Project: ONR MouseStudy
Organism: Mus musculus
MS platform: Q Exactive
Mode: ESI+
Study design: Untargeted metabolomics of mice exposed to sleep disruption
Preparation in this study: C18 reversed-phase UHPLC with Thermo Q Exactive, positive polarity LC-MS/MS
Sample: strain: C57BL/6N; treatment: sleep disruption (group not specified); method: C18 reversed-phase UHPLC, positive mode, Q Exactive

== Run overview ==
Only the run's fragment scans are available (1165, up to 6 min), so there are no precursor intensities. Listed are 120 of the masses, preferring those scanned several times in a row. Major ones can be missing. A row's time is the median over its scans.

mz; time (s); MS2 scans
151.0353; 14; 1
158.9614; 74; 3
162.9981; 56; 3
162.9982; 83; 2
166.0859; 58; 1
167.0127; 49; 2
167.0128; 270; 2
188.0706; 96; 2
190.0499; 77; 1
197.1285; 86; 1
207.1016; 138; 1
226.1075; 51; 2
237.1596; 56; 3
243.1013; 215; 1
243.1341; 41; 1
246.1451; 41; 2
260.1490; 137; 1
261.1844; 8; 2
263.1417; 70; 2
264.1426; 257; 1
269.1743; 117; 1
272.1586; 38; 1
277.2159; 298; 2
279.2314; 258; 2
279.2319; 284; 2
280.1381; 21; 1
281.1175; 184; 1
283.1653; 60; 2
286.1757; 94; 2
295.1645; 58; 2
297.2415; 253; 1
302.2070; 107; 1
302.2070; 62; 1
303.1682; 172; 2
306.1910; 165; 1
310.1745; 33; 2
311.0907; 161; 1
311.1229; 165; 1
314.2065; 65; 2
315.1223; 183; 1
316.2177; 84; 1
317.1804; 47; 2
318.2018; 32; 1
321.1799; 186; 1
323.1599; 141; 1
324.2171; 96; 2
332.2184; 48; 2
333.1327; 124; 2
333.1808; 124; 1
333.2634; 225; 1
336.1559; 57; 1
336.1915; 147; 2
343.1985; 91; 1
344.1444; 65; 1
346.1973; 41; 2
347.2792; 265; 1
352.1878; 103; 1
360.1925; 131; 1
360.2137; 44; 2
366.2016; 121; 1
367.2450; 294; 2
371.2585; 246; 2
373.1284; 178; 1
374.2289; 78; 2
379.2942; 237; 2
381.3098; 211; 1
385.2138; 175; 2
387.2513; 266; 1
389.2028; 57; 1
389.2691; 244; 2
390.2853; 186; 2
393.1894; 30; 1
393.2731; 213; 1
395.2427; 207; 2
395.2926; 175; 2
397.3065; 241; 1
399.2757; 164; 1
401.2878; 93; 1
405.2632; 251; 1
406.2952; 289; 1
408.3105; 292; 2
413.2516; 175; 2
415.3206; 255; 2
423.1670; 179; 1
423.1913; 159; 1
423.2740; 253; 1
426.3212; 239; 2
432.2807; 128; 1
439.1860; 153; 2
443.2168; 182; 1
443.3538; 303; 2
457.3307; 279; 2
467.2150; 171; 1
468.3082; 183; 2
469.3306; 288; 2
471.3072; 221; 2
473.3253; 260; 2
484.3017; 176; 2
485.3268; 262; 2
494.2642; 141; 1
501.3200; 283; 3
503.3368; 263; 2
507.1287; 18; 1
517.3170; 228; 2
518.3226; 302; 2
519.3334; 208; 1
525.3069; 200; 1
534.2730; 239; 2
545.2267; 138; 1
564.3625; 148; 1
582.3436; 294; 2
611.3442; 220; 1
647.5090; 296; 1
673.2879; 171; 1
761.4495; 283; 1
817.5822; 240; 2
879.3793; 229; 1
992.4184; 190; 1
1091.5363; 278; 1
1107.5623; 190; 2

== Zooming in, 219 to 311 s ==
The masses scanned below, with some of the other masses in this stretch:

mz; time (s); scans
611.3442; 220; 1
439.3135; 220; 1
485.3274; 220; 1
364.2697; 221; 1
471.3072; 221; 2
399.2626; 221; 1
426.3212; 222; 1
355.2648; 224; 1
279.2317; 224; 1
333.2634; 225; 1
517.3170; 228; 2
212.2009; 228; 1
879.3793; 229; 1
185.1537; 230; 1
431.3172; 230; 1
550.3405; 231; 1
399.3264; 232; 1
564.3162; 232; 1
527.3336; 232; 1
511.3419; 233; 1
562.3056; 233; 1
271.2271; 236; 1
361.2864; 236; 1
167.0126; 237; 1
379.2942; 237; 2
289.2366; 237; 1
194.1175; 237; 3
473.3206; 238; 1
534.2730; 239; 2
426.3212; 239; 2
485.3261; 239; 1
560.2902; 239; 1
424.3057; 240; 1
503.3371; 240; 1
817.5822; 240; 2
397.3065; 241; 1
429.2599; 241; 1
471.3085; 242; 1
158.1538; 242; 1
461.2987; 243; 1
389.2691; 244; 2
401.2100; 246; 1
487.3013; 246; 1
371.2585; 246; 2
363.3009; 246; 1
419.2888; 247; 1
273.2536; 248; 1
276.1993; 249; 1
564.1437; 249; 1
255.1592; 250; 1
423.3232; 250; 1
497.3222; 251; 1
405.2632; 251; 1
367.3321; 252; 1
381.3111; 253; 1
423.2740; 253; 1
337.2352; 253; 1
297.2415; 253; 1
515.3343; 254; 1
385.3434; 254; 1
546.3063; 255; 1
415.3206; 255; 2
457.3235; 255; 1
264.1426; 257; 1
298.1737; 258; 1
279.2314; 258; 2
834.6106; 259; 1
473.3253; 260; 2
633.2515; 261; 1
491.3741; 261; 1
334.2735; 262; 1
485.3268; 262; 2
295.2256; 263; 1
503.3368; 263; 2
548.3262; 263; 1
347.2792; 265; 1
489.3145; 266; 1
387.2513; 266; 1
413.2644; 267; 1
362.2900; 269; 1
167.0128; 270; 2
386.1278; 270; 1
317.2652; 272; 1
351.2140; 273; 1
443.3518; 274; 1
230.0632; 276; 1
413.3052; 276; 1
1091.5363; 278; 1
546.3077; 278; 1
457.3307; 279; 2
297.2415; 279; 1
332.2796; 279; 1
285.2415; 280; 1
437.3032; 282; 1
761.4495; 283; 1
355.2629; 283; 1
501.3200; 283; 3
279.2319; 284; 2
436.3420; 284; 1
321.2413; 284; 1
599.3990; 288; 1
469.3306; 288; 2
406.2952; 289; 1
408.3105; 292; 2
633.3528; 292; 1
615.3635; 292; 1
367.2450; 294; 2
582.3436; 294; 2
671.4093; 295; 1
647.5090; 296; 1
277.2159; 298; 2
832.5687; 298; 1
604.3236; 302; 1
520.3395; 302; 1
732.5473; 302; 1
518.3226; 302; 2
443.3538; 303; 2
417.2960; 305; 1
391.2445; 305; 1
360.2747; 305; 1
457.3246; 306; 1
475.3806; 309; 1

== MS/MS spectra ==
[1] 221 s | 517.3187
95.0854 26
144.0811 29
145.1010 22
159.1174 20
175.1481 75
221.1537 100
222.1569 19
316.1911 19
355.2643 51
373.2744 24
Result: Small ions: 159.1174 C12H15+, 145.1010 C11H13+, 144.0811 C10H10N+, 95.0854 C7H11+. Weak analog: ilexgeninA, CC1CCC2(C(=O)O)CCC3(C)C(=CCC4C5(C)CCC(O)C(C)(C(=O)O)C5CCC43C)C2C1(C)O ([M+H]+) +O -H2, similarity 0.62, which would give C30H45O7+.

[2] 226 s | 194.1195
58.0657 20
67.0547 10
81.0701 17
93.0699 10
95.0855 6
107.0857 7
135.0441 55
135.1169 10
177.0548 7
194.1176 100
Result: Small ions: 135.1169 C10H15+, 107.0857 C8H11+, 95.0855 C7H11+, 93.0699 C7H9+, 81.0701 C6H9+, 67.0547 C5H7+, 58.0657 C3H8N+.

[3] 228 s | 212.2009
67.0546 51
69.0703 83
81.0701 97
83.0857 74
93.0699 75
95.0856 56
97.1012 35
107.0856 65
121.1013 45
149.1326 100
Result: Ion formula C13H26NO+; adduct and structure open.
Annotated peaks:
  67.0546 C5H7+ loss of C8H19NO
  69.0703 C5H9+ loss of C8H17NO
  81.0701 C6H9+ loss of C7H17NO
  83.0857 C6H11+ loss of C7H15NO
  93.0699 C7H9+
  95.0856 C7H11+ loss of C6H15NO
  97.1012 C7H13+ loss of C6H13NO
  107.0856 C8H11+
  149.1326 C11H17+

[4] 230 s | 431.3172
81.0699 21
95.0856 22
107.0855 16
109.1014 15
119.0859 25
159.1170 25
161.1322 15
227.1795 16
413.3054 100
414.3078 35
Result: [M+H-2H2O]+ of C27H46O6; probably CC(CCCC(CO)C(=O)O)C1CCC2C3C(O)CC4CC(O)CCC4(C)C3CC(O)C12C or a near isomer. Likely class: Steroids and steroid derivatives.
Annotated peaks:
  81.0699 C6H9+
  95.0856 C7H11+
  107.0855 C8H11+
  109.1014 C8H13+
  119.0859 C9H11+
  159.1170 C12H15+
  161.1322 C12H17+
  227.1795 C17H23+
  413.3054 C27H41O3+ loss of H2O
Structure candidates for C27H46O6 [M+H-2H2O]+, most likely first:
  CC(CCCC(CO)C(=O)O)C1CCC2C3C(O)CC4CC(O)CCC4(C)C3CC(O)C12C, p=32%
  CC(CCC(O)C(C)C(=O)O)C1CCC2C3C(O)CC4CC(O)CCC4(C)C3CC(O)C12C, p=7%
  CC(CC(O)CC(C)C1CCC2C3C(O)CC4CC(O)CCC4(C)C3CC(O)C12C)C(=O)O, p=4%
  not listed, p=57%

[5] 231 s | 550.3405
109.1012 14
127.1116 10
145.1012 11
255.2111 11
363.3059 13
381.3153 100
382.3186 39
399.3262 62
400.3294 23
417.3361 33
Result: Likely formula C27H48O8S ([M+NH4]+, ion C27H52NO8S+).

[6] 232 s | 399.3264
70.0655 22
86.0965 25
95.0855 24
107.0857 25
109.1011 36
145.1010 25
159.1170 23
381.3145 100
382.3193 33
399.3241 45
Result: Small ions: 159.1170 C12H15+, 145.1010 C11H13+, 109.1011 C8H13+, 107.0857 C8H11+, 95.0855 C7H11+, 86.0965 C5H12N+, 70.0655 C4H8N+.

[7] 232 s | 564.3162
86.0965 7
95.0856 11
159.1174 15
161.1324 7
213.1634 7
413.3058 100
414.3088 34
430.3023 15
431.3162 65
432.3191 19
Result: Small ions: 161.1324 C12H17+, 159.1174 C12H15+, 95.0856 C7H11+, 86.0965 C5H12N+.

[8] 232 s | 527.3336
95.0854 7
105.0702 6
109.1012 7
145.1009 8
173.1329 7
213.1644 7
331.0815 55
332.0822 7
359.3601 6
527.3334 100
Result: Best ion formula, uncertain: C30H48NaO6+.

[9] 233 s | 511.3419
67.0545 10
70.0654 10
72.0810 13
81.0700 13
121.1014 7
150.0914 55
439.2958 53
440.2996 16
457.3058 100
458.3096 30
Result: Small ions: 150.0914 C9H12NO+, 121.1014 C9H13+, 81.0700 C6H9+, 72.0810 C4H10N+, 70.0654 C4H8N+, 67.0545 C5H7+.

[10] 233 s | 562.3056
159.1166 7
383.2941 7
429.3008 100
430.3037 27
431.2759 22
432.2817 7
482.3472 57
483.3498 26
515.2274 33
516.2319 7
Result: Neutral losses: SO3 to 482.3472. Small ions: 159.1166 C12H15+.

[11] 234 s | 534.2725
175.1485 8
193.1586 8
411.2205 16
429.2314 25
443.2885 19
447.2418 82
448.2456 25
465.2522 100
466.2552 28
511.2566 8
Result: Unassigned.

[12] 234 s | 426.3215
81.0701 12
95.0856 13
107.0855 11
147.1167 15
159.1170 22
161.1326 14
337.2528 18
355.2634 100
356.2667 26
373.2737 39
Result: [M+NH4]+ of C24H40O5, probably Muricholic acid, CC(CCC(=O)O)C1CCC2C3C(O)C(O)C4CC(O)CCC4(C)C3CCC12C. Likely class: Steroids and steroid derivatives.
Annotated peaks:
  81.0701 C6H9+
  95.0856 C7H11+
  107.0855 C8H11+
  147.1167 C11H15+
  159.1170 C12H15+
  161.1326 C12H17+
  337.2528 C24H33O+
  355.2634 C24H35O2+
  373.2737 C24H37O3+ loss of 2 H2O + NH3
Structure candidates for C24H40O5 [M+NH4]+, most likely first:
  Muricholic acid, CC(CCC(=O)O)C1CCC2C3C(O)C(O)C4CC(O)CCC4(C)C3CCC12C, p=72%
  CC(CCC(=O)O)C1CCC2C3C(O)CC4CC(O)CCC4(C)C3C(O)CC12C, p=5%
  not listed, p=23%

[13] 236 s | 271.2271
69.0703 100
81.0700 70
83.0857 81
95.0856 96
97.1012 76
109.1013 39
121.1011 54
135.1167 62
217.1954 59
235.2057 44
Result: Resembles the [M+H]+ spectrum of Nephrosteranic acid (CCCCCCCCCCCC1OC(=O)C(C)C1C(=O)O, m/z 299.2217); the precursor differs by -CO. Likely C16H30O3, observed as [M+H]+. The link is tentative.
Annotated peaks:
  69.0703 C5H9+
  81.0700 C6H9+ loss of C10H22O3
  83.0857 C6H11+ loss of C10H20O3
  95.0856 C7H11+ loss of C9H20O3
  97.1012 C7H13+ loss of C9H18O3
  109.1013 C8H13+ loss of C8H18O3
  121.1011 C9H13+
  135.1167 C10H15+
  217.1954 C16H25+ loss of 3 H2O
  235.2057 C16H27O+ loss of 2 H2O

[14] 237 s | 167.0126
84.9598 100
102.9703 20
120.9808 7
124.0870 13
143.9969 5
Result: Reads as calcium adduct ion (CaC5H7N2O2+).

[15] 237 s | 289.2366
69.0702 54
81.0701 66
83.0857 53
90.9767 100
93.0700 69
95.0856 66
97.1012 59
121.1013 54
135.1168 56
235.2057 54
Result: Ion formula C16H33O4+; adduct and structure open. Likely class: Fatty Acyls.
Annotated peaks:
  69.0702 C5H9+
  81.0701 C6H9+
  83.0857 C6H11+
  93.0700 C7H9+
  95.0856 C7H11+
  97.1012 C7H13+ loss of C9H20O4
  121.1013 C9H13+
  135.1168 C10H15+
  235.2057 C16H27O+ loss of 3 H2O

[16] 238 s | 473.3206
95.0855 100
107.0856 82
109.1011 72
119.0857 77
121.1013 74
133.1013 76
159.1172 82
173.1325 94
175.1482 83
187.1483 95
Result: Small ions: 173.1325 C13H17+, 159.1172 C12H15+, 133.1013 C10H13+, 121.1013 C9H13+, 119.0857 C9H11+, 109.1011 C8H13+, 107.0856 C8H11+, 95.0855 C7H11+. Tentative formulas, best first: C36H41+, score 0.44; C24H45N2O7+, score 0.13.

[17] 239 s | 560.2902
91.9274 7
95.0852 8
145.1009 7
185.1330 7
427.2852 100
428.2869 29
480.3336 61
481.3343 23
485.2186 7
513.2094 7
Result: Neutral losses: SO3 to 480.3336. Small ions: 145.1009 C11H13+, 95.0852 C7H11+.

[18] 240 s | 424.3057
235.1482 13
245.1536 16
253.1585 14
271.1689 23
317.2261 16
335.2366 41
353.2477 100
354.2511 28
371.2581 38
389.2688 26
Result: [M+NH4]+ of C24H38O5; best candidate, uncertain: 7-Ketodeoxycholic acid, CC(CCC(=O)O)C1CCC2C3C(=O)CC4CC(O)CCC4(C)C3CC(O)C12C. Likely class: Steroids and steroid derivatives.
Annotated peaks:
  335.2366 C24H31O+
  353.2477 C24H33O2+
  371.2581 C24H35O3+ loss of 2 H2O + NH3
  389.2688 C24H37O4+ loss of H2O + NH3
Structure candidates for C24H38O5 [M+NH4]+, most likely first:
  7-Ketodeoxycholic acid, CC(CCC(=O)O)C1CCC2C3C(=O)CC4CC(O)CCC4(C)C3CC(O)C12C, p=66%
  not listed, p=34%

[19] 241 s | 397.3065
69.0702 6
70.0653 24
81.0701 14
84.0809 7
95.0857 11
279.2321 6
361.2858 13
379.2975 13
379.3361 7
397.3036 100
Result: Neutral losses: H2O to 379.2975, 2 H2O to 361.2858. Small ions: 95.0857 C7H11+, 84.0809 C5H10N+, 81.0701 C6H9+, 70.0653 C4H8N+, 69.0702 C5H9+.

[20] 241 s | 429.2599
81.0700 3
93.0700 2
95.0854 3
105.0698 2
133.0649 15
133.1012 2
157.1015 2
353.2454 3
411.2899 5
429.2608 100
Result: Elutes with scan 18, and together they fit one molecule, C24H38O5, as [M+NH4]+ there and [M+Na]+ here. So this ion is probably C24H38NaO5+.
Annotated peaks:
  81.0700 C6H9+
  93.0700 C7H9+
  95.0854 C7H11+
  105.0698 C8H9+
  133.0649 C9H9O+
  133.1012 C10H13+
  157.1015 C12H13+
  353.2454 C22H34NaO2+ loss of C2H4O3
  429.2608 precursor
Structure candidates for C24H38O5 [M+Na]+, most likely first:
  3-Dehydrocholic acid, CC(CCC(=O)O)C1CCC2C3C(O)CC4CC(=O)CCC4(C)C3CC(O)C12C, p=26%
  3alpha,6beta,7beta-Trihydroxy-5beta-chol-22-en-24-oic Acid, CC(C=CC(=O)O)C1CCC2C3C(O)C(O)C4CC(O)CCC4(C)C3CCC12C, p=6%
  CC1CCC(=O)OC2CC3C4C(O)CC5CC(O)CCC5(C)C4CC(O)C3(C)C12, p=3%
  not listed, p=65%

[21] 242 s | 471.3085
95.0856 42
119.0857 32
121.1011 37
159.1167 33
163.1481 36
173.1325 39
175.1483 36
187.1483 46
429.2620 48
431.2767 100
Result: Likely formula C29H42O5 ([M+H]+, ion C29H43O5+). A better scan would help confirm this.
Annotated peaks:
  95.0856 C7H11+
  119.0857 C9H11+
  121.1011 C9H13+
  159.1167 C12H15+
  163.1481 C12H19+
  173.1325 C13H17+
  175.1483 C13H19+
  187.1483 C14H19+
  429.2620 C26H37O5+ loss of C3H6

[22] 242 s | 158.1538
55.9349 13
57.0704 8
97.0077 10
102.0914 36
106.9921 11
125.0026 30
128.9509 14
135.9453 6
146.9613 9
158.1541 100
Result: Likely formula C9H19NO ([M+H]+, ion C9H20NO+).

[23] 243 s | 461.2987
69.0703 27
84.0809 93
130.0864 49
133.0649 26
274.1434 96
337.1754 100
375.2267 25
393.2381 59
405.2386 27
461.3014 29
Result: Likely formula C26H40N2O5 ([M+H]+, ion C26H41N2O5+).
Annotated peaks:
  69.0703 C5H9+
  84.0809 C5H10N+
  130.0864 C6H12NO2+
  133.0649 C9H9O+
  274.1434 C16H20NO3+ loss of C10H21NO2
  337.1754 C17H25N2O5+ loss of C9H16
  375.2267 C21H31N2O4+ loss of C5H10O
  393.2381 C21H33N2O5+ loss of C5H8
  405.2386 C22H33N2O5+ loss of C4H8
  461.3014 precursor

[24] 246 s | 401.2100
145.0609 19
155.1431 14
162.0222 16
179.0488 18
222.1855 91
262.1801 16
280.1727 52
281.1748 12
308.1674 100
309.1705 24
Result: Likely formula C19H32N2O5S ([M+H]+, ion C19H33N2O5S+). Likely class: Carboxylic acids and derivatives.
Annotated peaks:
  145.0609 C5H9N2O3+
  155.1431 C10H19O+
  162.0222 C5H8NO3S+
  222.1855 C14H24NO+ loss of C5H9NO4S
  262.1801 C16H24NO2+ loss of C3H9NO3S
  280.1727 C16H26NOS+ loss of C3H7NO4
  308.1674 C17H26NO2S+ loss of C2H7NO3

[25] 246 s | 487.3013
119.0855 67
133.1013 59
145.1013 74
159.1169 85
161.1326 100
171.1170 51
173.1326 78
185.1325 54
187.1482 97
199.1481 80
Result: Best ion formula, uncertain: C27H44NaO6+. This ion alone may not settle the call.
Annotated peaks:
  119.0855 C9H11+
  133.1013 C10H13+
  145.1013 C11H13+
  159.1169 C12H15+
  161.1326 C12H17+
  171.1170 C13H15+
  173.1326 C13H17+
  185.1325 C14H17+
  187.1482 C14H19+
  199.1481 C15H19+

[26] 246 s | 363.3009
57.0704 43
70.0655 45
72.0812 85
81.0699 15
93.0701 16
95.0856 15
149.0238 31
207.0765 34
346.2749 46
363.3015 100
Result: Best ion formula, uncertain: C22H39N2O2+.
Annotated peaks:
  57.0704 C4H9+
  70.0655 C4H8N+
  72.0812 C4H10N+
  81.0699 C6H9+
  93.0701 C7H9+
  95.0856 C7H11+
  346.2749 C22H36NO2+ loss of NH3
  363.3015 precursor

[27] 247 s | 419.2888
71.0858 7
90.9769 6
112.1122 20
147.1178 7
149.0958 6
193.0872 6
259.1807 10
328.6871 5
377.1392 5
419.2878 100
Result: Best ion formula, uncertain: C22H40N2NaO4+. This ion alone may not settle the call.
Annotated peaks:
  71.0858 C5H11+
  112.1122 C7H14N+
  147.1178 C11H15+
  149.0958 C10H13O+
  419.2878 precursor

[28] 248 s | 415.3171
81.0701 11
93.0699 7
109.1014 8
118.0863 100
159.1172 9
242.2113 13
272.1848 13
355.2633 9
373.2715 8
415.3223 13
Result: Small ions: 159.1172 C12H15+, 118.0863 C5H12NO2+, 109.1014 C8H13+, 93.0699 C7H9+, 81.0701 C6H9+. Tentative formulas, best first: C22H43N2O5+, score 0.35.

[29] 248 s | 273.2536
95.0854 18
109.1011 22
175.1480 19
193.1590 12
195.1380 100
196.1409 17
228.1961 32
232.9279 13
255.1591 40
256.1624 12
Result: Neutral losses: C2H7N to 228.1961. Small ions: 109.1011 C8H13+, 95.0854 C7H11+.

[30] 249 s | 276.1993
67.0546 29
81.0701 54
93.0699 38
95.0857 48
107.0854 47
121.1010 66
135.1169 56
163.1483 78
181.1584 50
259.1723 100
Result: Best ion formula, uncertain: C14H30NO2S+. A better scan would help confirm this.
Annotated peaks:
  67.0546 C5H7+
  81.0701 C6H9+
  93.0699 C7H9+
  95.0857 C7H11+
  107.0854 C8H11+
  121.1010 C9H13+
  135.1169 C10H15+
  163.1483 C12H19+
  181.1584 C12H21O+
  259.1723 C14H27O2S+ loss of NH3

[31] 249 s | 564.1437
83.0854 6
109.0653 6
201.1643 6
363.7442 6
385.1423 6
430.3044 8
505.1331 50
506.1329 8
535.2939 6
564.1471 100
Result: Small ions: 109.0653 C7H9O+, 83.0854 C6H11+.

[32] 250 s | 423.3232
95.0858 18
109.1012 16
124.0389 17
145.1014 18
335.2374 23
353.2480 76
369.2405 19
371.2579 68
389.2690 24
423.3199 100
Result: Small ions: 145.1014 C11H13+, 109.1012 C8H13+, 95.0858 C7H11+.

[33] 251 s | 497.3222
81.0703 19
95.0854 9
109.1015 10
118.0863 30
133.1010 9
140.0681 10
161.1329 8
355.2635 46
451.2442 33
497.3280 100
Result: Small ions: 161.1329 C12H17+, 133.1010 C10H13+, 118.0863 C5H12NO2+, 109.1015 C8H13+, 95.0854 C7H11+, 81.0703 C6H9+.

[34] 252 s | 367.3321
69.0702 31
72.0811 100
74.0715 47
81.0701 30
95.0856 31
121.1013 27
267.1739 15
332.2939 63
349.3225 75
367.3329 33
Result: Ion formula C22H43N2O2+; adduct and structure open.
Annotated peaks:
  69.0702 C5H9+
  72.0811 C4H10N+
  81.0701 C6H9+
  95.0856 C7H11+
  121.1013 C9H13+
  332.2939 C22H38NO+ loss of H2O + NH3
  349.3225 C22H41N2O+ loss of H2O
  367.3329 precursor

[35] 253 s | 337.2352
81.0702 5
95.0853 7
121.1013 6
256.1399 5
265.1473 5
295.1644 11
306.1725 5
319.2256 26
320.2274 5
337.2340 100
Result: Best ion formula, uncertain: C18H34NaO4+.
Annotated peaks:
  81.0702 C6H9+
  95.0853 C7H11+
  121.1013 C9H13+
  319.2256 C18H32NaO3+ loss of H2O
  337.2340 precursor

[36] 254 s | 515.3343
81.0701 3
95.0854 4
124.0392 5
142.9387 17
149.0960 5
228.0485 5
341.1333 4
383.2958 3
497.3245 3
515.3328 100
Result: Neutral losses: H2O to 497.3245. Small ions: 149.0960 C10H13O+, 95.0854 C7H11+, 81.0701 C6H9+.

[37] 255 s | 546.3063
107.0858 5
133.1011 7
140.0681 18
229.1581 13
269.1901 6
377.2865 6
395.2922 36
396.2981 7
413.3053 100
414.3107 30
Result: Best ion formula, uncertain: C27H48NO8S+.

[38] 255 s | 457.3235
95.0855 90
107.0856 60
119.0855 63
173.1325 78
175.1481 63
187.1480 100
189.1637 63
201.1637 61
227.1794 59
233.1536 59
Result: Small ions: 173.1325 C13H17+, 119.0855 C9H11+, 107.0856 C8H11+, 95.0855 C7H11+.

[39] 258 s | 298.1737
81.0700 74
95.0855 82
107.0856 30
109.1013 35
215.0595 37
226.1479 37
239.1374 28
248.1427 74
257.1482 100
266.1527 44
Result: Small ions: 109.1013 C8H13+, 95.0855 C7H11+, 81.0700 C6H9+.

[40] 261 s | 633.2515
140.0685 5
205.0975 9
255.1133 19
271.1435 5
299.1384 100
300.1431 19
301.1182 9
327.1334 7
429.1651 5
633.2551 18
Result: Best ion formula, uncertain: C33H37N4O9+.
Annotated peaks:
  205.0975 C11H13N2O2+
  255.1133 C15H15N2O2+
  271.1435 C16H19N2O2+
  299.1384 C17H19N2O3+
  301.1182 C16H17N2O4+
  327.1334 C18H19N2O4+
  429.1651 C22H25N2O7+
  633.2551 precursor

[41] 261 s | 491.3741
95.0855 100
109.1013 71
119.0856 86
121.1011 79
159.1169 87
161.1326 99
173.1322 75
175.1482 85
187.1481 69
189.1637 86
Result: Ion formula C30H51O5+; adduct and structure open. Likely class: Prenol lipids.
Annotated peaks:
  95.0855 C7H11+
  109.1013 C8H13+
  119.0856 C9H11+
  121.1011 C9H13+
  159.1169 C12H15+
  161.1326 C12H17+
  173.1322 C13H17+
  175.1482 C13H19+
  187.1481 C14H19+
  189.1637 C14H21+

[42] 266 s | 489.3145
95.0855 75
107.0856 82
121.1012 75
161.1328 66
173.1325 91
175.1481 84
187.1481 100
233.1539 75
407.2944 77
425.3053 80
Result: Formula only (level 4): C30H45ClO3, [M+H]+.
Annotated peaks:
  95.0855 C7H11+
  107.0856 C8H11+
  121.1012 C9H13+
  161.1328 C12H17+
  173.1325 C13H17+
  175.1481 C13H19+
  187.1481 C14H19+
  233.1539 C15H21O2+
  407.2944 C28H39O2+
  425.3053 C28H41O3+ loss of C2H5Cl

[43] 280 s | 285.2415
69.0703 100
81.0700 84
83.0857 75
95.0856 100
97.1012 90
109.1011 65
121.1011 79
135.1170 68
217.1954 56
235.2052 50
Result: Ion formula C17H33O3+; adduct and structure open. Likely class: Fatty Acyls.
Annotated peaks:
  69.0703 C5H9+
  81.0700 C6H9+
  83.0857 C6H11+
  95.0856 C7H11+ loss of C10H22O3
  97.1012 C7H13+ loss of C10H20O3
  109.1011 C8H13+ loss of C9H20O3
  121.1011 C9H13+
  135.1170 C10H15+
  217.1954 C16H25+
  235.2052 C16H27O+

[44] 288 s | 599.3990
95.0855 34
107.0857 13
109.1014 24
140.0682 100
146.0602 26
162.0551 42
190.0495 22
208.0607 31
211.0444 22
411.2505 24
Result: Small ions: 109.1014 C8H13+, 107.0857 C8H11+, 95.0855 C7H11+.

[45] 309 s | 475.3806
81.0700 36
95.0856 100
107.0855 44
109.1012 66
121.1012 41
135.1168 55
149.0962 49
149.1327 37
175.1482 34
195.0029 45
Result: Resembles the [M+H]+ spectrum of 22-Hydoxy-2-hopen-1-one (CC(C)(O)C1CCC2(C)C1CCC1(C)C2CCC2C3(C)C(=O)C=CC(C)(C)C3CCC21C, m/z 441.3727); the precursor differs by +H2O2. Likely C30H50O4, observed as [M+H]+. The scaffold is a hypothesis.
Annotated peaks:
  81.0700 C6H9+
  95.0856 C7H11+
  107.0855 C8H11+
  109.1012 C8H13+
  121.1012 C9H13+
  135.1168 C10H15+
  149.0962 C10H13O+
  149.1327 C11H17+
  175.1482 C13H19+

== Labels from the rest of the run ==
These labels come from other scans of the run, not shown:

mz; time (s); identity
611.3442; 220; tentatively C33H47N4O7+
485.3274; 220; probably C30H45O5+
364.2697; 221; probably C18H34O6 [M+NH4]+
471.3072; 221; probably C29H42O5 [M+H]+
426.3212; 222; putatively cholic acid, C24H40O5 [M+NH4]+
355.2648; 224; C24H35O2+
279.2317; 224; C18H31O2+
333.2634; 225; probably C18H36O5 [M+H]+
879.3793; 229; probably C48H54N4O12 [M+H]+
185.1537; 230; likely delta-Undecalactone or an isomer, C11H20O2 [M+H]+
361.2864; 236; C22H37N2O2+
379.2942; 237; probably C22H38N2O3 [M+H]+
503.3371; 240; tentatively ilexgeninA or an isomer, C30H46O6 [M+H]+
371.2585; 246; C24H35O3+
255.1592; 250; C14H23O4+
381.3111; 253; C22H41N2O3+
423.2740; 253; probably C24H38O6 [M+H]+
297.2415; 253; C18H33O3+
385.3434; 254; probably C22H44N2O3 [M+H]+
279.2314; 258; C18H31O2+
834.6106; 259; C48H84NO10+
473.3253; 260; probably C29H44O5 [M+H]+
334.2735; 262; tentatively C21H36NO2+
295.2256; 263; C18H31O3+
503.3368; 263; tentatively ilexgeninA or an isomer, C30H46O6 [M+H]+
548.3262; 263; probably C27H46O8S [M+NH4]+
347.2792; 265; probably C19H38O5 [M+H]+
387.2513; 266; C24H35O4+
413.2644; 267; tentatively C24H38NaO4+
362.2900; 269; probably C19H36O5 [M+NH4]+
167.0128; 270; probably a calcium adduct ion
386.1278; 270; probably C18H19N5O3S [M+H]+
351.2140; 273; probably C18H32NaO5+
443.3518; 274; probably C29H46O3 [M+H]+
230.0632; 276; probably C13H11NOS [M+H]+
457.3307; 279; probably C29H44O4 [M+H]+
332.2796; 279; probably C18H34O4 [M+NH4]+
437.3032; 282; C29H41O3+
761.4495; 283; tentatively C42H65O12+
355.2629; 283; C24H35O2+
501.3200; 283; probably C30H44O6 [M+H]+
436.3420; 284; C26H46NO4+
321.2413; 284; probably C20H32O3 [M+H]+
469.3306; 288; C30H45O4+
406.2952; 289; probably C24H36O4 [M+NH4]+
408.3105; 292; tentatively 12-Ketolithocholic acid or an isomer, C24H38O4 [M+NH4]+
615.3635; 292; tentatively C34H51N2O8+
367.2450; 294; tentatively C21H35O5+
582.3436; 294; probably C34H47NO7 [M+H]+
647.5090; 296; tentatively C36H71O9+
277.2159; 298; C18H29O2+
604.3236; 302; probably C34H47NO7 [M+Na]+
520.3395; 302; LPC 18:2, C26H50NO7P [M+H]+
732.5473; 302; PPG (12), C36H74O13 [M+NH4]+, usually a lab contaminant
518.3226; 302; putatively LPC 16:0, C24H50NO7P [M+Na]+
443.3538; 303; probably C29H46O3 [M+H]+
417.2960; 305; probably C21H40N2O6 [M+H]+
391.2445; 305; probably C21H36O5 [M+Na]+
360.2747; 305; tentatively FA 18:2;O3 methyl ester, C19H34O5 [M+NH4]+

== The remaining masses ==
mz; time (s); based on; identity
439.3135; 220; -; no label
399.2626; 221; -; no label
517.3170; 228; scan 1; no label
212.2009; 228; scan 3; C13H26NO+
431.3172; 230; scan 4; likely CC(CCCC(CO)C(=O)O)C1CCC2C3C(O)CC4CC(O)CCC4(C)C3CC(O)C12C or an isomer, C27H46O6 [M+H-2H2O]+
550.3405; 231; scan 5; probably C27H48O8S [M+NH4]+
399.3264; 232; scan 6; no label
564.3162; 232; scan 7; no label
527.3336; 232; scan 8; tentatively C30H48NaO6+
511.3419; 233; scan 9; no label
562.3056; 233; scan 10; no label
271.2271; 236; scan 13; probably C16H30O3 [M+H]+
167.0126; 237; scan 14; probably a calcium adduct ion
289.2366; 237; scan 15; C16H33O4+
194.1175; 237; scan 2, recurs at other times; no label (perhaps background, or a peak's tail)
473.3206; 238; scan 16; no label
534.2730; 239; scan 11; no label
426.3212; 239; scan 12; likely Muricholic acid, C24H40O5 [M+NH4]+
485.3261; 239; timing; probably [M+H-H2O]+ of the molecule that gives 503.3371 (tentatively ilexgeninA or an isomer)
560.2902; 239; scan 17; no label
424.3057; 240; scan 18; tentatively 7-Ketodeoxycholic acid, C24H38O5 [M+NH4]+
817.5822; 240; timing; probably [2M+H]+ of the molecule that gives 426.3212 (likely Muricholic acid)
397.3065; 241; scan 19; no label
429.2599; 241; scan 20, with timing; probably [M+Na]+ of the molecule that gives 424.3057 (tentatively 7-Ketodeoxycholic acid)
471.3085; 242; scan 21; probably C29H42O5 [M+H]+
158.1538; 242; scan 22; probably C9H19NO [M+H]+
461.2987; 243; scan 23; probably C26H40N2O5 [M+H]+
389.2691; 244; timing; probably [M+H-H2O]+ of the molecule that gives 424.3057 (tentatively 7-Ketodeoxycholic acid)
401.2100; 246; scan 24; probably C19H32N2O5S [M+H]+
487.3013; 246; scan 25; tentatively C27H44NaO6+
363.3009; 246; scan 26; tentatively C22H39N2O2+
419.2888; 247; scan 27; tentatively C22H40N2NaO4+
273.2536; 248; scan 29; no label
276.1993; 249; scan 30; tentatively C14H30NO2S+
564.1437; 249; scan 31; no label
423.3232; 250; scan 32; no label
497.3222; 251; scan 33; no label
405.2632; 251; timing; probably [M+H-H2O]+ of the molecule that gives 423.2740 (C24H38O6)
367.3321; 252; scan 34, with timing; probably [M+H-H2O]+ of the molecule that gives 385.3434 (C22H44N2O3)
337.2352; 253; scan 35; tentatively C18H34NaO4+
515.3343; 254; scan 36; no label
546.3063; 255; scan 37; tentatively C27H48NO8S+
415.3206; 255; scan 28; no label
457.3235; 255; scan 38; no label
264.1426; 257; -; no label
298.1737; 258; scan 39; no label
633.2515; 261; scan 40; tentatively C33H37N4O9+
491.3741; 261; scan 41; C30H51O5+
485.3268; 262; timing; probably [M+H-H2O]+ of the molecule that gives 503.3368 (tentatively ilexgeninA or an isomer)
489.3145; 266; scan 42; probably C30H45ClO3 [M+H]+
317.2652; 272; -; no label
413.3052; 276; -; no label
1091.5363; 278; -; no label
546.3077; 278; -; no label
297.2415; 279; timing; probably [M+H-H2O]+ of the molecule that gives 332.2796 (C18H34O4)
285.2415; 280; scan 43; C17H33O3+
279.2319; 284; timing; probably [M+H-2H2O]+ of the molecule that gives 332.2796 (C18H34O4)
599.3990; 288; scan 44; no label
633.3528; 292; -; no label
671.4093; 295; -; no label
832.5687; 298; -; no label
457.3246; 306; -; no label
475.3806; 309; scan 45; probably C30H50O4 [M+H]+

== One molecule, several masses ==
- At 239 s, 2 masses probably come from one molecule, likely Muricholic acid (C24H40O5): 426.3212 [M+NH4]+ and 817.5822 [2M+H]+.
- At 240 s, 3 masses probably come from one molecule, tentatively 7-Ketodeoxycholic acid (C24H38O5): 424.3057 [M+NH4]+, 429.2599 [M+Na]+ and 389.2691 [M+H-H2O]+.
- At 240 s, 2 masses probably come from one molecule, tentatively ilexgeninA or an isomer (C30H46O6): 503.3371 [M+H]+ and 485.3261 [M+H-H2O]+.
- At 253 s, 2 masses probably come from one molecule, C24H38O6: 423.2740 [M+H]+ and 405.2632 [M+H-H2O]+.
- At 254 s, 2 masses probably come from one molecule, C22H44N2O3: 385.3434 [M+H]+ and 367.3321 [M+H-H2O]+.
- At 263 s, 2 masses probably come from one molecule, tentatively ilexgeninA or an isomer (C30H46O6): 503.3368 [M+H]+ and 485.3268 [M+H-H2O]+.
- At 279 s, 3 masses probably come from one molecule, C18H34O4: 332.2796 [M+NH4]+, 297.2415 [M+H-H2O]+ and 279.2319 [M+H-2H2O]+.